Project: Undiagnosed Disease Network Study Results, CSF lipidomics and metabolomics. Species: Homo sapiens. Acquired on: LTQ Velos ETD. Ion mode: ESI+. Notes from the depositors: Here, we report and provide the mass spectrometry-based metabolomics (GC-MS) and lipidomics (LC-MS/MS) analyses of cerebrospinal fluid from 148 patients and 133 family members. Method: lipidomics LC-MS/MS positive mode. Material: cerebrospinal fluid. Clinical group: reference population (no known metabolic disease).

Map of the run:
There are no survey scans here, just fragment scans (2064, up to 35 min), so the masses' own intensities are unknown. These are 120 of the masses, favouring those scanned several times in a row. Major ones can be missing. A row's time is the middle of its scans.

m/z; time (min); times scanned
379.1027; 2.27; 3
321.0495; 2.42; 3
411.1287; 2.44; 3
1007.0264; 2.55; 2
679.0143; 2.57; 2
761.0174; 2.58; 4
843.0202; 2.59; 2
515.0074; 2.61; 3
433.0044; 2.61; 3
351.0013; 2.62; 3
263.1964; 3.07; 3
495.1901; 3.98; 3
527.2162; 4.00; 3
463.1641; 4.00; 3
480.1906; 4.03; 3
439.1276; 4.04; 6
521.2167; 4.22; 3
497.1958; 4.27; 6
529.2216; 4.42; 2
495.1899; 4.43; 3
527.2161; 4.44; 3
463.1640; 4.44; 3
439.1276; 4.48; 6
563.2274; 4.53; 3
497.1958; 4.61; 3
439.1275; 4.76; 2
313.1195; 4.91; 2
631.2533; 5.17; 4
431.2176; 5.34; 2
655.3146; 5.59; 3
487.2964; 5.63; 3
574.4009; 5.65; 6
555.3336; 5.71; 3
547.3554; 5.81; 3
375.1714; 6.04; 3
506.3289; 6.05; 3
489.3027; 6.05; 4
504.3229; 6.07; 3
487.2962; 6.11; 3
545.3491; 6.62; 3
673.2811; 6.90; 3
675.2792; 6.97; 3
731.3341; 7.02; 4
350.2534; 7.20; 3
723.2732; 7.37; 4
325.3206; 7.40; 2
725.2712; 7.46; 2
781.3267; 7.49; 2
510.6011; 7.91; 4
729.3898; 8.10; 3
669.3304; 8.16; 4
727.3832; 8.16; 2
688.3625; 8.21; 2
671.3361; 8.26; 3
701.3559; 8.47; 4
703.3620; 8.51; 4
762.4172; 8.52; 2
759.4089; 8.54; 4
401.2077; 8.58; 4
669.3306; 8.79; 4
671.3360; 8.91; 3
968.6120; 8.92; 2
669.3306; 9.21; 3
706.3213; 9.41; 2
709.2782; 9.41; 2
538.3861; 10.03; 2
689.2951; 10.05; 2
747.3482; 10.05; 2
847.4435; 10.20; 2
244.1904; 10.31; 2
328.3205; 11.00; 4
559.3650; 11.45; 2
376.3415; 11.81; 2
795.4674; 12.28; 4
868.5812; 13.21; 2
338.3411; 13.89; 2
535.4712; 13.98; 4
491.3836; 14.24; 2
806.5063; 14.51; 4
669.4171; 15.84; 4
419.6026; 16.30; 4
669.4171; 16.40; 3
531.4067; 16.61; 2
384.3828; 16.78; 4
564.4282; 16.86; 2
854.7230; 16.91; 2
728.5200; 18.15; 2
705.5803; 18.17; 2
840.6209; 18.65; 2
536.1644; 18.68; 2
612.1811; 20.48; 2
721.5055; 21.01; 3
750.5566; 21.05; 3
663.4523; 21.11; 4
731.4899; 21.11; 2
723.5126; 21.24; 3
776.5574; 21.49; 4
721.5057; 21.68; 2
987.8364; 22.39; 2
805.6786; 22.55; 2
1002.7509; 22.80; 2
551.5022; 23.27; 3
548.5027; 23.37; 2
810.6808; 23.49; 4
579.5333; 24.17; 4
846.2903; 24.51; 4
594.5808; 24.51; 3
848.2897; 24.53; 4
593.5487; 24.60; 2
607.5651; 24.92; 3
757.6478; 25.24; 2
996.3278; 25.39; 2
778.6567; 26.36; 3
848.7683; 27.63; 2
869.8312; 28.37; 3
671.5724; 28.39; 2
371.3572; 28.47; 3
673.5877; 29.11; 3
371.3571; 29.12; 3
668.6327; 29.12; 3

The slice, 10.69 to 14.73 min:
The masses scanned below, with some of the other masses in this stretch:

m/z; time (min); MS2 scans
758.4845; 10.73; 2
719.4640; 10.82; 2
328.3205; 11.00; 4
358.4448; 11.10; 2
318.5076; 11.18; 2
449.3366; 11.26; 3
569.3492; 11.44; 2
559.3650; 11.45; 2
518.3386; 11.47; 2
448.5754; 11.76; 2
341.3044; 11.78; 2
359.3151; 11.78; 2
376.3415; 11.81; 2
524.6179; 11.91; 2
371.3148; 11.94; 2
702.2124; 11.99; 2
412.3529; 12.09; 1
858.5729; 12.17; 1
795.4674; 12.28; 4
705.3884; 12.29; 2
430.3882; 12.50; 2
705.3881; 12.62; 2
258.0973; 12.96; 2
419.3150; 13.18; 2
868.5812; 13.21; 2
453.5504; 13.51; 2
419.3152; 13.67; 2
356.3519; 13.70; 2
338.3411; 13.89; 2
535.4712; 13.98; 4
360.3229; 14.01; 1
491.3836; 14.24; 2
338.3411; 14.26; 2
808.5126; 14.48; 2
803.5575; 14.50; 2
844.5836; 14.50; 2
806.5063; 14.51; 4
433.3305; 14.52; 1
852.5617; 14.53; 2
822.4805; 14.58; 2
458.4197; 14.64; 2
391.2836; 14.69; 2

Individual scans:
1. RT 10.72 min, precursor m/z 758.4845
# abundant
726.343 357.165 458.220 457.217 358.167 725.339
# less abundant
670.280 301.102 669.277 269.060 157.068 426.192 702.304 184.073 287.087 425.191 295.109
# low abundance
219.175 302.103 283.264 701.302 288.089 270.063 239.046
Tentative composition C44H64N5O6+. Another ion of the same compound would help confirm this.

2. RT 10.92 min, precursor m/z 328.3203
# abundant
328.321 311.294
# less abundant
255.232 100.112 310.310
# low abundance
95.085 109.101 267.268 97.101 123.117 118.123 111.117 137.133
Tentatively NAE 18:0, CCCCCCCCCCCCCCCCCC(=O)NCCO or a related isomer (C20H41NO2, [M+H]+). Class: Organonitrogen compounds.
Annotated peaks:
  95.085 C7H11+
  97.101 C7H13+
  100.112 C6H14N+
  109.101 C8H13+
  118.123 C6H16NO+
  123.117 C9H15+
  255.232 C16H31O2+ (C4H11N lost)
  267.268 C18H35O+ (C2H7NO lost)
  310.310 C20H40NO+ (H2O lost)
  311.294 C20H39O2+ (NH3 lost)
  328.321 C20H42NO2+ (precursor)

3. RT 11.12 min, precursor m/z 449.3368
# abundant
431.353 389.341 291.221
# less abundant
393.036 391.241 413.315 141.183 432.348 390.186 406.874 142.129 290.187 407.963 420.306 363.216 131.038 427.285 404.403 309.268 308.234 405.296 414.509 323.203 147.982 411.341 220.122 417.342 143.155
Tentative composition C26H45N2O4+. A better scan would help confirm this.

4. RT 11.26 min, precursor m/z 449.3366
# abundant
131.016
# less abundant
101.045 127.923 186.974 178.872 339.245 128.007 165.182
Tentative composition C26H45N2O4+. A better scan would help confirm this. Some main peaks are unassigned, so the spectrum may be mixed.

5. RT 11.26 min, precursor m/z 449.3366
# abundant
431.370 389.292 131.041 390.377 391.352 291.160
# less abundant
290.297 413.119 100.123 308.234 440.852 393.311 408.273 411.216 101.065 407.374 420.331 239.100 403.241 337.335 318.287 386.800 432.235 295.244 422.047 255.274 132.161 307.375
Tentative composition C26H45N2O4+. A better scan would help confirm this.

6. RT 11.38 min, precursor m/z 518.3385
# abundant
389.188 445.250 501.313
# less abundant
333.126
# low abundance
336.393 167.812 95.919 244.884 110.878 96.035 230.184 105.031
Tentative composition C30H49NO4P+. Another ion of the same compound would help confirm this.
Annotated peaks:
  333.126 C18H22O4P+
  389.188 C22H30O4P+
  445.250 C26H38O4P+ (C4H11N lost)
  501.313 C30H46O4P+ (NH3 lost)

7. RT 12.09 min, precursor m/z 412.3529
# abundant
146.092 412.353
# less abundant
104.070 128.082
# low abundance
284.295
Ion C23H46N3O3+, likely [M+H]+ of C23H45N3O3; structure open.
Chance of each structure for C23H45N3O3 [M+H]+:
  CCCCCCCCCCCCCCCCCC(=O)NC(=N)N(C)CC(=O)OC (in silico), p=0.13
  CCCCCCCCCCCCCCCCCC(=O)N(CCCC(=O)O)C(=N)N (in silico), p=0.03
  not listed, p=0.84
Annotated peaks:
  104.070 C4H10NO2+
  128.082 C5H10N3O+
  146.092 C5H12N3O2+
  412.353 C23H46N3O3+ (precursor)

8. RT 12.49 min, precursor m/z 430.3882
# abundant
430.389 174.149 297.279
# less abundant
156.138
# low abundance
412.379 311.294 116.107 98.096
Ion C25H52NO4+, likely [M+H]+ of C25H51NO4; structure open. Class: Fatty Acyls.
Chance of each structure for C25H51NO4 [M+H]+:
  CCCCCCCCCCCCCCCC(=O)OC(C)CN(CC(C)O)CC(C)O (in silico), p=0.17
  not listed, p=0.83
Annotated peaks:
  156.138 C9H18NO+
  174.149 C9H20NO2+
  297.279 C19H37O2+
  412.379 C25H50NO3+ (H2O lost)
  430.389 C25H52NO4+ (precursor)

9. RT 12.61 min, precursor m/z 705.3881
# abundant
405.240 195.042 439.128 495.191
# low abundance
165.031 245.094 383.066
Ranked ion formulas (unconfirmed): C35H63O10P2+ 0.24; C40H59NaO7P+ 0.10. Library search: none.

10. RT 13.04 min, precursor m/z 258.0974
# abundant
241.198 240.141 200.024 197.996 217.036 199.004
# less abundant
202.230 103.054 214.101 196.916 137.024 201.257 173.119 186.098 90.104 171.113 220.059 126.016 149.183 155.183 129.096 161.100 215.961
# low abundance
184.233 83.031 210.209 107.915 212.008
No formula scored well. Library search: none.

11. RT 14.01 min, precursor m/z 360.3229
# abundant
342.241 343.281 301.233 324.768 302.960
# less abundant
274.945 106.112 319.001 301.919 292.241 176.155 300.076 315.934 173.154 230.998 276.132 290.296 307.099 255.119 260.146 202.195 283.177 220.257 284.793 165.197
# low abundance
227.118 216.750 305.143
Tentative composition C22H43NNaO+. Another ion of the same compound would help confirm this.

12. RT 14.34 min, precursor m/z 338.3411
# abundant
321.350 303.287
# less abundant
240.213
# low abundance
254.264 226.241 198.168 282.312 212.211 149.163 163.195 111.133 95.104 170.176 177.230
Tentative composition C22H44NO+. A better scan would help confirm this. Some main peaks are unassigned, so the spectrum may be mixed.

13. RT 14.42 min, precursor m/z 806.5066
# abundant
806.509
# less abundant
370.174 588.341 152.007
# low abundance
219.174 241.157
Tentatively CC(C)Cc1cc(Cn2c(=O)n(Cc3cc(CC(C)C)c(O)c(C(C)(C)C)c3)c(=O)n(Cc3cc(CC(C)C)c(O)c(C(C)(C)C)c3)c2=O)cc(C(C)(C)C)c1O or a related isomer (C48H69N3O6, [M+Na]+). Class: Benzene and substituted derivatives.
Annotated peaks:
  152.007 C3H3N3NaO3+
  219.174 C15H23O+
  241.157 C15H22NaO+
  370.174 C18H25N3NaO4+
  806.509 C48H69N3NaO6+ (precursor)

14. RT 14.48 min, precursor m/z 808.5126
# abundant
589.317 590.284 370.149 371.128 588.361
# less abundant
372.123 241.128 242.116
Tentative composition C48H69N3NaO6+. The selected precursor is its M+2 isotope peak.

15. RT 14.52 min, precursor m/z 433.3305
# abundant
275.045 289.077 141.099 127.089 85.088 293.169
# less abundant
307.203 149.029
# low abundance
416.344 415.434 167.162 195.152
Tentative composition C27H45O4+. A better scan would help confirm this. Some main peaks are unassigned, so the spectrum may be mixed.

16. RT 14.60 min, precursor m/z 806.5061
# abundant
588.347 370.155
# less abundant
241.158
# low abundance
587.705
Ion C48H69N3NaO6+, likely [M+Na]+ of C48H69N3O6; structure open. Class: Benzene and substituted derivatives. A better scan would help confirm this.
Annotated peaks:
  241.158 C17H21O+
  588.347 C38H47NNaO3+

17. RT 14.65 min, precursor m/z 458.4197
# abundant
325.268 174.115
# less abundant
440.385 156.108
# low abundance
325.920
Tentative composition C27H56NO4+. A better scan would help confirm this. Some main peaks are unassigned, so the spectrum may be mixed.

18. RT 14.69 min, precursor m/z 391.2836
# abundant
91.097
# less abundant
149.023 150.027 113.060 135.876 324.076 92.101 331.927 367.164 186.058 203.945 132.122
Tentative composition C24H39O4+. A better scan would help confirm this. Some main peaks are unassigned, so the spectrum may be mixed.

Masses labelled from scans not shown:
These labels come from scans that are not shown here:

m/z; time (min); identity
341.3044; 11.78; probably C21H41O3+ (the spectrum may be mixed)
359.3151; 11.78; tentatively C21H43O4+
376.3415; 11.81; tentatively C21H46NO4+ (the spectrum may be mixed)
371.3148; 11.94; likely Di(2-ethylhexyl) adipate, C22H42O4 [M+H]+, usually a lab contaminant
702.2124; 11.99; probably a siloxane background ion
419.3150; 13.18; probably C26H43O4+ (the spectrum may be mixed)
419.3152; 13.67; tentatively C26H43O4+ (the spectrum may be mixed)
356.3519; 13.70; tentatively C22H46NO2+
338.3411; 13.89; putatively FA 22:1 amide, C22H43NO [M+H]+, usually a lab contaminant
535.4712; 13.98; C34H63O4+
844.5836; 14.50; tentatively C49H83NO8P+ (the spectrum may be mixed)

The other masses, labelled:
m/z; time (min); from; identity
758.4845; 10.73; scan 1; tentatively C44H64N5O6+
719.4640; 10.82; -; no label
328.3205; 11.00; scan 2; tentatively NAE 18:0 or an isomer, C20H41NO2 [M+H]+
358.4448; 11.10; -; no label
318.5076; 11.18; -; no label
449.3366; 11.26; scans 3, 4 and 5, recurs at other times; tentatively C26H45N2O4+ (perhaps background, or a peak's tail)
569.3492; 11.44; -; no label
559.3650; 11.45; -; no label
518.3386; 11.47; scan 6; tentatively C30H49NO4P+
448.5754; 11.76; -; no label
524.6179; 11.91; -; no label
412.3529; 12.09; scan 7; probably C23H45N3O3 [M+H]+
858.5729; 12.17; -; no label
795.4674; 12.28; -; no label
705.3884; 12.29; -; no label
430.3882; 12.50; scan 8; probably C25H51NO4 [M+H]+
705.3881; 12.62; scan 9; no label
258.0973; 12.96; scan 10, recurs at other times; no label (perhaps background, or a peak's tail)
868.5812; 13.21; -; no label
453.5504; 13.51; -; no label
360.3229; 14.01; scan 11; tentatively C22H43NNaO+
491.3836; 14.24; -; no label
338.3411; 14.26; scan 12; tentatively C22H44NO+ (the spectrum may be mixed)
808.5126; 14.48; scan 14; perhaps an isotope peak of C48H69N3NaO6+
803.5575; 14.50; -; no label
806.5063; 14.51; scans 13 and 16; tentatively CC(C)Cc1cc(Cn2c(=O)n(Cc3cc(CC(C)C)c(O)c(C(C)(C)C)c3)c(=O)n(Cc3cc(CC(C)C)c(O)c(C(C)(C)C)c3)c2=O)cc(C(C)(C)C)c1O or an isomer, C48H69N3O6 [M+Na]+, usually a lab contaminant
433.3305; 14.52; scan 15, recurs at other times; tentatively C27H45O4+ (the spectrum may be mixed) (perhaps background, or a peak's tail)
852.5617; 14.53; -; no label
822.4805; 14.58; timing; probably [M+K]+ of the molecule that gives 806.5063 (C48H69N3O6), usually a lab contaminant
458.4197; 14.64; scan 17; tentatively C27H56NO4+ (the spectrum may be mixed)
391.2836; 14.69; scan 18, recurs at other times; tentatively C24H39O4+ (the spectrum may be mixed) (perhaps background, or a peak's tail)

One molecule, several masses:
- At 14.51 min, 2 masses probably come from one molecule, tentatively CC(C)Cc1cc(Cn2c(=O)n(Cc3cc(CC(C)C)c(O)c(C(C)(C)C)c3)c(=O)n(Cc3cc(CC(C)C)c(O)c(C(C)(C)C)c3)c2=O)cc(C(C)(C)C)c1O or an isomer (C48H69N3O6), usually a lab contaminant: 806.5063 [M+Na]+ and 822.4805 [M+K]+.